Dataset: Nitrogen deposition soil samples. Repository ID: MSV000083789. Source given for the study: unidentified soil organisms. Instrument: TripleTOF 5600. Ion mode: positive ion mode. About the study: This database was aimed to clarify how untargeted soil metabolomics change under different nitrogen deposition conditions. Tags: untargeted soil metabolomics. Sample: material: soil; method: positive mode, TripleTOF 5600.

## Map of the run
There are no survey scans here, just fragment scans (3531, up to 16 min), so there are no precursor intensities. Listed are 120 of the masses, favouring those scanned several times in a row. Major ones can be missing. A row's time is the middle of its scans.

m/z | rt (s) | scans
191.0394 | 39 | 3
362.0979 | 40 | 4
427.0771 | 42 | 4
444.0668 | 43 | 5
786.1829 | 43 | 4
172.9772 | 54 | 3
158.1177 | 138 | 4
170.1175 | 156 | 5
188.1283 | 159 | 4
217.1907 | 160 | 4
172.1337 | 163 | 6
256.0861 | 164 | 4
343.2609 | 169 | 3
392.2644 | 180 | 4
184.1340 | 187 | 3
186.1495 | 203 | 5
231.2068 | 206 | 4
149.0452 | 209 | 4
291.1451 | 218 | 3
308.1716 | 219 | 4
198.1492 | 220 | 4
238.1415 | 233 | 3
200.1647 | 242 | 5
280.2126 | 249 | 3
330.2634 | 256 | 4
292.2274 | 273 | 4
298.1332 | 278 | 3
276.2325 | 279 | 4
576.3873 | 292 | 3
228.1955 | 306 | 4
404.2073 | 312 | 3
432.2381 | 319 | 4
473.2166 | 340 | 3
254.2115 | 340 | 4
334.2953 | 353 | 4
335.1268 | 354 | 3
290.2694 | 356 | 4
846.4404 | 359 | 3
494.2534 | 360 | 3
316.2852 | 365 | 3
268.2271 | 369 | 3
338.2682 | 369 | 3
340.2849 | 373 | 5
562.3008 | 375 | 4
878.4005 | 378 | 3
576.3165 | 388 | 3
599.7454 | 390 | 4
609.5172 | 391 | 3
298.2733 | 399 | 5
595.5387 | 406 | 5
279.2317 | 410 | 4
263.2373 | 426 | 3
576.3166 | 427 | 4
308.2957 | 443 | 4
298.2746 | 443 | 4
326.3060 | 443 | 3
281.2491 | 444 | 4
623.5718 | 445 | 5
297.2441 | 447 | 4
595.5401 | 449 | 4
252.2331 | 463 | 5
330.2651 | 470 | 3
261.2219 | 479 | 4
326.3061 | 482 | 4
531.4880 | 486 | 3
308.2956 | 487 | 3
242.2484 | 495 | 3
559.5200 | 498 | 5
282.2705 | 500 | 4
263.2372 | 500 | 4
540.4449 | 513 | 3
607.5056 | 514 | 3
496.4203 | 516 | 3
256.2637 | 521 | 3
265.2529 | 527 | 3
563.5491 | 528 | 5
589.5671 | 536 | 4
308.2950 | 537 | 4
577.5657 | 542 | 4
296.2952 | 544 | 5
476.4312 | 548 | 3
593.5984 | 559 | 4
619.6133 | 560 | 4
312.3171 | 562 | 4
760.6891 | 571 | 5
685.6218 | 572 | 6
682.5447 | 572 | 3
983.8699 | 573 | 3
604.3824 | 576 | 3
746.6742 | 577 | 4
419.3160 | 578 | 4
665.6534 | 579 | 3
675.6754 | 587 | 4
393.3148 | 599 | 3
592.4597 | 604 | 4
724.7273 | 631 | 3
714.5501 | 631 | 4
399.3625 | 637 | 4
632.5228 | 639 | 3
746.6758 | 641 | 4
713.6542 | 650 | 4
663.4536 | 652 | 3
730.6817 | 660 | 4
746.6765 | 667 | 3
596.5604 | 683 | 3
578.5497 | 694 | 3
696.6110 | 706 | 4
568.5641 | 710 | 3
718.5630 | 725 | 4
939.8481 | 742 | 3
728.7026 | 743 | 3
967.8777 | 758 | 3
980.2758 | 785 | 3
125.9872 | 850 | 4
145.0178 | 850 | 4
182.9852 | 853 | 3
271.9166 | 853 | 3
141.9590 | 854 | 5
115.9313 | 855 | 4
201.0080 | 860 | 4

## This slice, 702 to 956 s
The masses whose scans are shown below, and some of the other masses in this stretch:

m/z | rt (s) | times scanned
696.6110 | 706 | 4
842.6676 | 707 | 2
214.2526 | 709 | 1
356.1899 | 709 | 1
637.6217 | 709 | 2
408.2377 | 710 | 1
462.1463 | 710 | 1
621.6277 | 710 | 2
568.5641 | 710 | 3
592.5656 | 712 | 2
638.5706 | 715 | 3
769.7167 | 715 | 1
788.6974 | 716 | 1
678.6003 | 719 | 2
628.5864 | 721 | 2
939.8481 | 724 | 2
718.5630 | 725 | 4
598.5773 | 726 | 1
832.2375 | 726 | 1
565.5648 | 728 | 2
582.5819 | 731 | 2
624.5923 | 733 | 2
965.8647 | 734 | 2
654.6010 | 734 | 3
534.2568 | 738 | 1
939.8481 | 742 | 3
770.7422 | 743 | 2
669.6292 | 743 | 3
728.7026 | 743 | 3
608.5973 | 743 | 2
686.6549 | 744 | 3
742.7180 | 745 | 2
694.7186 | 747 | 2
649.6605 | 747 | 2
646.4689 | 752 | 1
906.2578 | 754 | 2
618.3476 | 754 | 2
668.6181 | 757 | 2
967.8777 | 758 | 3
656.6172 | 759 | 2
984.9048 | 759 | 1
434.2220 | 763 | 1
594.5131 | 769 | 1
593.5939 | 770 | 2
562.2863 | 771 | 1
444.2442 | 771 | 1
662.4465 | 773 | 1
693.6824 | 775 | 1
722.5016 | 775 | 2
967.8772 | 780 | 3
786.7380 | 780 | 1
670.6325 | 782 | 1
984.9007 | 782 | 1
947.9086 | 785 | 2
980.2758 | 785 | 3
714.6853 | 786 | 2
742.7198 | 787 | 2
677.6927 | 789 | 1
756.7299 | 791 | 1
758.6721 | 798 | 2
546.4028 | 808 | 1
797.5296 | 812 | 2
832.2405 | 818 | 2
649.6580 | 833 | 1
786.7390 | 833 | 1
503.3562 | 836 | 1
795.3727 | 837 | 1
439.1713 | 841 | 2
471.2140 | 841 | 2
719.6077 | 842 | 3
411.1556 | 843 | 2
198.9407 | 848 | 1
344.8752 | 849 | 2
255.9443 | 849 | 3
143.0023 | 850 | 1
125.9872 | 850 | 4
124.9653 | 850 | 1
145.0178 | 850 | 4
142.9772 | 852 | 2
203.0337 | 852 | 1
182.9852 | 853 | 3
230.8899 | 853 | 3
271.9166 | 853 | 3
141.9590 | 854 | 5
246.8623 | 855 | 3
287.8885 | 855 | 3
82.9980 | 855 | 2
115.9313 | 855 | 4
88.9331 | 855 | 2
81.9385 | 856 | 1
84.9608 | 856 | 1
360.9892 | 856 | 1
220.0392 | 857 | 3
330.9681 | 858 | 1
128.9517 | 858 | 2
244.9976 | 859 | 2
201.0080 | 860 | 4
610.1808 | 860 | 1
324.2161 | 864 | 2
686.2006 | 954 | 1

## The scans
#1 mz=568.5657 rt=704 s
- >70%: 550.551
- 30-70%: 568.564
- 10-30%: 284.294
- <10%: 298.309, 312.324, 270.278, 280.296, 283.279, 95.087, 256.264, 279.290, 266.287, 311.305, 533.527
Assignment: The ion is C36H74NO3+. A better scan would help confirm this.

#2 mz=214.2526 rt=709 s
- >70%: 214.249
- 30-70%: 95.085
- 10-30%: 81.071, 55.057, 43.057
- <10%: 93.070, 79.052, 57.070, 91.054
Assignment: By mass alone: 57.070 C4H9+.

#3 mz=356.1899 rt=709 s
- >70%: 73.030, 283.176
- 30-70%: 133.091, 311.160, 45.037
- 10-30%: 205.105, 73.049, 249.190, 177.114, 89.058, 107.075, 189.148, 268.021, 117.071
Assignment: By mass alone: 117.071 C9H9+, 73.030 C3H5O2+.

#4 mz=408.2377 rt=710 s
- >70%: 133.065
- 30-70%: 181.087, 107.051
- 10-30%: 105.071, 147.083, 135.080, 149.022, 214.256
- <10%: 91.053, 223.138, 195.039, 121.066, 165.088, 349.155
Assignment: Tentative composition C22H34NO6+. This ion alone may not settle the call.
Peak assignments:
- 105.071 = C8H9+
- 121.066 = C8H9O+
- 133.065 = C9H9O+
- 135.080 = C9H11O+
- 181.087 = C10H13O3+

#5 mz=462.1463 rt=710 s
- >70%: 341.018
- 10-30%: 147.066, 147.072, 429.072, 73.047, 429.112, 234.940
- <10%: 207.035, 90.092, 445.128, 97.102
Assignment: Likely siloxane background ion. A better scan would help confirm this.

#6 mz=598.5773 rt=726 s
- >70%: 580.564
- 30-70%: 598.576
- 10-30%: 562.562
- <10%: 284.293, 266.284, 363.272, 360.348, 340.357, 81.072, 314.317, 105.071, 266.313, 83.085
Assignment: Ion C37H76NO4+, likely [M+H]+ of C37H75NO4; structure open. Class: Sphingolipids.
Peak assignments:
- 266.284 = C18H36N+
- 284.293 = C18H38NO+
- 580.564 = C37H74NO3+ (loss of H2O)
- 598.576 = C37H76NO4+ (precursor)

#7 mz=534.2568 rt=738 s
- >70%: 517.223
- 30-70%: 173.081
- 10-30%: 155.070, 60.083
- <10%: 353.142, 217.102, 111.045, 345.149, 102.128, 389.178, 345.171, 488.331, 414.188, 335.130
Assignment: Ion C24H40NO12+, likely [M+NH4]+ of C24H36O12; structure open.

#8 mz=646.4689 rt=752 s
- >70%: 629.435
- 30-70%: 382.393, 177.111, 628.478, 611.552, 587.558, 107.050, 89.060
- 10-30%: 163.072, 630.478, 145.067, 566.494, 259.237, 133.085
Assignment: By mass alone: 89.060 C4H9O2+.

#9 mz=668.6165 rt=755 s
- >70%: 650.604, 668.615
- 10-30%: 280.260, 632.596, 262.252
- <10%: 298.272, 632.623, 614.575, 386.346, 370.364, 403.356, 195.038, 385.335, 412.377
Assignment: Tentative composition C41H82NO5+. A better scan would help confirm this.

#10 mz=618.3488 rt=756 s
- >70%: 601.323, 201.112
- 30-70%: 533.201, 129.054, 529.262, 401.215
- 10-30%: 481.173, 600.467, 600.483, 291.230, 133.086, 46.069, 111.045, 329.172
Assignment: Tentative composition C30H52NO12+.
Chance of each structure for C30H48O12 [M+NH4]+:
- (AA-BD)3 cyclic, O=C1CCCCC(=O)OCCCCOC(=O)CCCCC(=O)OCCCCOC(=O)CCCCC(=O)OCCCCO1 (0.21)
- not listed (0.79)
Peak assignments:
- 111.045 = C6H7O2+
- 129.054 = C6H9O3+
- 133.086 = C6H13O3+
- 201.112 = C10H17O4+
- 291.230 = C19H31O2+
- 401.215 = C20H33O8+
- 529.262 = C26H41O11+ (loss of C4H11NO)
- 601.323 = C30H49O12+ (loss of NH3)

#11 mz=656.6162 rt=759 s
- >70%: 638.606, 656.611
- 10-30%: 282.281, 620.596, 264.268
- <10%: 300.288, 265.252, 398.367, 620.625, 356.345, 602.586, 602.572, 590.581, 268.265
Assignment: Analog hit: Cer 40:1;O2 | [M+H]+ | delta +34.0055 | +H2O2. (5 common, 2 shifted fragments) Ion C40H82NO5+, neutral C40H81NO5. Reads as two hydroxyls across a double bond. Treat the relationship as a lead only.
Peak assignments:
- 264.268 = C18H34N+
- 282.281 = C18H36NO+
- 620.596 = C40H78NO3+ (loss of 2 H2O)
- 638.606 = C40H80NO4+ (loss of H2O)

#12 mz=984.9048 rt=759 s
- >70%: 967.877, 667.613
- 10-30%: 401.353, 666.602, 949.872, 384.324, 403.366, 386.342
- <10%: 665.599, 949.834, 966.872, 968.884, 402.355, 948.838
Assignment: Mass differences fit NH3 to 967.877, H2O + NH3 to 949.872.

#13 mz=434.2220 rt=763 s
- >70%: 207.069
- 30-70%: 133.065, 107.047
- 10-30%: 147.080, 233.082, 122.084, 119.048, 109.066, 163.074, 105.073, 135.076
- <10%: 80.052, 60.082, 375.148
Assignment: By mass alone: 109.066 C7H9O+, 60.082 C3H10N+.

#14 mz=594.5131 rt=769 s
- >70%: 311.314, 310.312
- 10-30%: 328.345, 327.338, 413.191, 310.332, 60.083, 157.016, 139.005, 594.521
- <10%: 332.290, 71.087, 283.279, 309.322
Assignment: By mass alone: 71.087 C5H11+.

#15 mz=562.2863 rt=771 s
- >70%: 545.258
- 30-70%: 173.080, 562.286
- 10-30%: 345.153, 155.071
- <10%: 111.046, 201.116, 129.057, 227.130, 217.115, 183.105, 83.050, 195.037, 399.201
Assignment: Tentative composition C26H44NO12+.
Peak assignments:
- 155.071 = C8H11O3+
- 173.080 = C8H13O4+
- 345.153 = C16H25O8+
- 545.258 = C26H41O12+ (loss of NH3)
- 562.286 = C26H44NO12+ (precursor)

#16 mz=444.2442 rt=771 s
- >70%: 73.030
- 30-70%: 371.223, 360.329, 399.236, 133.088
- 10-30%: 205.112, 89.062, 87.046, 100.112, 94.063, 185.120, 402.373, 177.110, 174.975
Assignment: Tentative composition C18H38NO11+.

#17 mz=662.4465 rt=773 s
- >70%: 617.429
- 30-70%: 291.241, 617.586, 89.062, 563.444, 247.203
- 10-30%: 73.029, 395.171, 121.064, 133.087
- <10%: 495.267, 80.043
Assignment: Mass differences fit CH3NO to 617.429. By mass alone: 133.087 C6H13O3+, 73.029 C3H5O2+.

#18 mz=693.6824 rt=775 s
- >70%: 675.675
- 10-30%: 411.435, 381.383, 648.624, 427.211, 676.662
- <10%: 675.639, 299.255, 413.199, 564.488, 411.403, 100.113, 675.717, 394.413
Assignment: Formula candidates: C44H89N2O3+ 0.72. Top candidate: [M+H]+ of C44H88N2O3. If C44H89N2O3+: fragment formulas: 676.662 C44H86NO3+, 675.675 C44H87N2O2+, 381.383 C24H49N2O+, 100.113 C6H14N+. Mass differences fit H2O to 675.675, C2H7N to 648.624.

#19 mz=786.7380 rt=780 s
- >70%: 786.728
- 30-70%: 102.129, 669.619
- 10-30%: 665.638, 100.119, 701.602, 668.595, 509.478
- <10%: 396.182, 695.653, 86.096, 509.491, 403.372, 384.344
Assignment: By mass alone: 102.129 C6H16N+, 86.096 C5H12N+.

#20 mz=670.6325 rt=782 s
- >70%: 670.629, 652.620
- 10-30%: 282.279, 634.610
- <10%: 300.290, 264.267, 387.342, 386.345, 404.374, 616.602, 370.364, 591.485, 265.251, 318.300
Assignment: Mass differences fit H2O to 652.620, 2 H2O to 634.610.

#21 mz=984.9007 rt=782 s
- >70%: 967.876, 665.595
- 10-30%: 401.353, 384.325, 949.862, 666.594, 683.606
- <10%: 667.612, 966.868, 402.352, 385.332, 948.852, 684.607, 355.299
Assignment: Mass differences fit NH3 to 967.876, H2O + NH3 to 949.862.

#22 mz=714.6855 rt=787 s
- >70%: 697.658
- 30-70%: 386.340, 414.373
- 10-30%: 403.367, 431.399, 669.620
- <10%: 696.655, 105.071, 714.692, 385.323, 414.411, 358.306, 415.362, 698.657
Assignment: Ion C46H88N3O2+, likely [M+NH4]+ of C46H84N2O2; structure open.
Chance of each structure for C46H84N2O2 [M+NH4]+:
- CCCCCCCCCCCCCCCCCCCC(=O)NCc1cccc(CNC(=O)CCCCCCCCCCCCCCCCC)c1 (in silico) (0.16)
- not listed (0.84)
Peak assignments:
- 105.071 = C8H9+
- 386.340 = C26H44NO+
- 403.367 = C26H47N2O+
- 414.373 = C28H48NO+
- 431.399 = C28H51N2O+
- 697.658 = C46H85N2O2+ (loss of NH3)
- 714.692 = C46H88N3O2+ (precursor)

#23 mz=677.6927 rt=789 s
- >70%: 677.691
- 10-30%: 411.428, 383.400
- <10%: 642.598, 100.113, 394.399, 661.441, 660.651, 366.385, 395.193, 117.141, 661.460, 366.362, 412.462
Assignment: Tentative composition C44H89N2O2+. A better scan would help confirm this.

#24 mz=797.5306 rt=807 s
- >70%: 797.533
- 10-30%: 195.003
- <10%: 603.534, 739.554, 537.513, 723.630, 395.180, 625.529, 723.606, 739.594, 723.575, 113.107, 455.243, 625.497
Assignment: Tentative composition C42H79NaO10P+.
Peak assignments:
- 195.003 = C3H9NaO6P+
- 797.533 = C42H79NaO10P+ (precursor)

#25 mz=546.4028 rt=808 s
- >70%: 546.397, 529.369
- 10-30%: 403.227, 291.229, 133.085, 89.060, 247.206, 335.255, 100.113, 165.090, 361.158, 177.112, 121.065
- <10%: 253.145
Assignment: Ion C29H56NO8+, likely [M+NH4]+ of C29H52O8; structure open.

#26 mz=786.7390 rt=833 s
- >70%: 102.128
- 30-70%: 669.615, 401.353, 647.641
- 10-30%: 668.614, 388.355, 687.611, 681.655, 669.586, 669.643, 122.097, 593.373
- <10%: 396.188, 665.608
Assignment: By mass alone: 122.097 C8H12N+, 102.128 C6H16N+.

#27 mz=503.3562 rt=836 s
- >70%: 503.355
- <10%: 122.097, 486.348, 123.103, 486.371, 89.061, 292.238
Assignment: By mass alone: 122.097 C8H12N+, 89.061 C4H9O2+.

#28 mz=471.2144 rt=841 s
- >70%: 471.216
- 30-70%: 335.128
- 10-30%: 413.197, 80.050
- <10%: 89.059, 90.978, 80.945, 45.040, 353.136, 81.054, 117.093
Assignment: By mass alone: 89.059 C4H9O2+, 80.050 C5H6N+.

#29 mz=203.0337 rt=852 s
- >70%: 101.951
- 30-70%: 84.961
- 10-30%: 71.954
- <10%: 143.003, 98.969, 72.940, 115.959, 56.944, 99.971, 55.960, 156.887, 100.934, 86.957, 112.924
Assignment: Likely inorganic or metal-containing ion.

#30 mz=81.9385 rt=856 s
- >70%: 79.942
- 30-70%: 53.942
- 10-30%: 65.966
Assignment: Likely inorganic or metal-containing ion.

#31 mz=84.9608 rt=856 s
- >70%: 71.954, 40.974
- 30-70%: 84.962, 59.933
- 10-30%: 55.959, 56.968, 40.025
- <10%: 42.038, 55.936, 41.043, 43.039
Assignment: Likely inorganic or metal-containing ion.

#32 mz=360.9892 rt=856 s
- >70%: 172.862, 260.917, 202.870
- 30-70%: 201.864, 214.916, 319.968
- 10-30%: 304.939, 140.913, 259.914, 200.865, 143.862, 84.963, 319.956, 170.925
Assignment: Likely inorganic or metal-containing ion.

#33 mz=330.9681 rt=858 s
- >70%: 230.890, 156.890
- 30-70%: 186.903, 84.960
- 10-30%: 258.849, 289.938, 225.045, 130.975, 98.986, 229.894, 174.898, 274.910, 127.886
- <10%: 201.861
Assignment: Likely inorganic or metal-containing ion.

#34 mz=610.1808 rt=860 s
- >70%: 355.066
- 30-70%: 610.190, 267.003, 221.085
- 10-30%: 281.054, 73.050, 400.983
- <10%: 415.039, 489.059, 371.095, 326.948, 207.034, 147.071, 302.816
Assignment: Likely siloxane background ion.

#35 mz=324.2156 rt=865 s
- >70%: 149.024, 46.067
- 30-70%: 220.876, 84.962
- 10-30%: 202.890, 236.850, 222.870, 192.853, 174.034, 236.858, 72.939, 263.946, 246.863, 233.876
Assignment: Tentative composition C18H30NO4+. A better scan would help confirm this. Much of the strong signal is not assigned to this ion.

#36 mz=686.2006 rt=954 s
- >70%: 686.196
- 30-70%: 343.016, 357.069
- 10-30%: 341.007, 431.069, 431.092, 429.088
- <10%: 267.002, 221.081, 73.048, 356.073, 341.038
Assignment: Formula candidates: C38H33NNaO10+ 0.16.

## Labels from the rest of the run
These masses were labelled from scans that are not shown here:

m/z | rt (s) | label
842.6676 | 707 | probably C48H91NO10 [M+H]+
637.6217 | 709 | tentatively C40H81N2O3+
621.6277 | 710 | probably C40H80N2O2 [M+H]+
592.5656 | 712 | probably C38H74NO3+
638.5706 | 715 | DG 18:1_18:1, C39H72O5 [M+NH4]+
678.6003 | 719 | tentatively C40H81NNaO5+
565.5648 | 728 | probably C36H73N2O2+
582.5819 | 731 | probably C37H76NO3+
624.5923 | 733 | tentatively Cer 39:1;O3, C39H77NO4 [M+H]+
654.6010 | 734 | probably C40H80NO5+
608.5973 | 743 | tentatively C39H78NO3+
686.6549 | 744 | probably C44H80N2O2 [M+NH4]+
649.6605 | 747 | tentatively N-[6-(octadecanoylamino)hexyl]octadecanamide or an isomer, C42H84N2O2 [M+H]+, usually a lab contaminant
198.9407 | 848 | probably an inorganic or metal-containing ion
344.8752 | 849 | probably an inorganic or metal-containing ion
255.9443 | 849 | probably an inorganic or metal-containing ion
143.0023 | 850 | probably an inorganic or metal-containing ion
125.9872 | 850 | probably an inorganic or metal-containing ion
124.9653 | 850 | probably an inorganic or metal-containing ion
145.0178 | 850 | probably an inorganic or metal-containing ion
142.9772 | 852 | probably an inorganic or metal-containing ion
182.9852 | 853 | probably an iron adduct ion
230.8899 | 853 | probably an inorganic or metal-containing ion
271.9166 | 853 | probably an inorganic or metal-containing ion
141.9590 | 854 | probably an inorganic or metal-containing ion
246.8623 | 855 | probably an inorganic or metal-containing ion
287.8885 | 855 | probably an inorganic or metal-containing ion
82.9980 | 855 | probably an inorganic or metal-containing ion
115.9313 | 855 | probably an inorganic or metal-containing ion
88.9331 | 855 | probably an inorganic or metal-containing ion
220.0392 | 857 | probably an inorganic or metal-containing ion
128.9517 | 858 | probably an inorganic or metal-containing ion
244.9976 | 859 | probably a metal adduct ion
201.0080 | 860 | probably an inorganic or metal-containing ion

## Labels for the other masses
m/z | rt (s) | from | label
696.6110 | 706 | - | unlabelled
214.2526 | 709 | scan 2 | unlabelled
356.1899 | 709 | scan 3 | unlabelled
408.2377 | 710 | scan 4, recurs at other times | tentatively C22H34NO6+ (perhaps background, or a peak's tail)
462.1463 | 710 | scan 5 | probably a siloxane background ion
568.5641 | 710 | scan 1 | probably C36H74NO3+
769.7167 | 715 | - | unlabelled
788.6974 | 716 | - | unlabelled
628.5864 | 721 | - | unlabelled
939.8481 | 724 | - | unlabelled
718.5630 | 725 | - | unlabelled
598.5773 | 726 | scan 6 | probably C37H75NO4 [M+H]+
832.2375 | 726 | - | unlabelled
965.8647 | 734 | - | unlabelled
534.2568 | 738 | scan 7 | probably C24H36O12 [M+NH4]+
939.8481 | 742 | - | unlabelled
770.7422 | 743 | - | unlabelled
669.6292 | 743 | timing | probably [M+H]+ of the molecule that gives 686.6549 (C44H80N2O2)
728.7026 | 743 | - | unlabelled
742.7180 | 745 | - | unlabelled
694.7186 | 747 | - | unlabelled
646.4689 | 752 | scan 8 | unlabelled
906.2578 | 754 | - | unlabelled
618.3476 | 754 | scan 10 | tentatively C30H52NO12+
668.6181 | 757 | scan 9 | tentatively C41H82NO5+
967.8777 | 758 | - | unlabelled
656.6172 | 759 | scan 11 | probably C40H81NO5 [M+H]+
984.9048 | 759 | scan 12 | unlabelled
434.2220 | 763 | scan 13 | unlabelled
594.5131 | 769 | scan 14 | unlabelled
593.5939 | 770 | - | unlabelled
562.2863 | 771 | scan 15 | tentatively C26H44NO12+
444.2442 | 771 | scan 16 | tentatively C18H38NO11+
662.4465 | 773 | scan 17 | unlabelled
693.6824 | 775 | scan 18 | unlabelled
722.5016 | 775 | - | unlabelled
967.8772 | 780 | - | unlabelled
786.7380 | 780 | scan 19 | unlabelled
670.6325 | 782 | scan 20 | unlabelled
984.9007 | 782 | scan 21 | unlabelled
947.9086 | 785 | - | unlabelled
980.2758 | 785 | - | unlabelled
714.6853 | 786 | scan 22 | probably C46H84N2O2 [M+NH4]+
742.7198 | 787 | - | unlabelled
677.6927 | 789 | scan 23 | tentatively C44H89N2O2+
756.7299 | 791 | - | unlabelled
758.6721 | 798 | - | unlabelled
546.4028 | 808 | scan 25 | probably C29H52O8 [M+NH4]+
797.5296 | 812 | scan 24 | tentatively C42H79NaO10P+
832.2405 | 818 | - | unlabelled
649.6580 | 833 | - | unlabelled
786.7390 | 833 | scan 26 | unlabelled
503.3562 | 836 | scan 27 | unlabelled
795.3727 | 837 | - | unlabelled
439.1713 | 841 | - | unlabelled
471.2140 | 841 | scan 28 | unlabelled
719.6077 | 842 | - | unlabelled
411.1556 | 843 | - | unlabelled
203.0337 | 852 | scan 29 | probably an inorganic or metal-containing ion
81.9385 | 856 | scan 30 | probably an inorganic or metal-containing ion
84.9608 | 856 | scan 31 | probably an inorganic or metal-containing ion
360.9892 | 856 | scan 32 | probably an inorganic or metal-containing ion
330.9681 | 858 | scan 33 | probably an inorganic or metal-containing ion
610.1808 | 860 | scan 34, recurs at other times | probably a siloxane background ion (perhaps background, or a peak's tail)
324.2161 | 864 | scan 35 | tentatively C18H30NO4+ (the spectrum may be mixed)
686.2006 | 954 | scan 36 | unlabelled

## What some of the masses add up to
- At 744 s, 2 masses probably come from one molecule, C44H80N2O2: 686.6549 [M+NH4]+ and 669.6292 [M+H]+.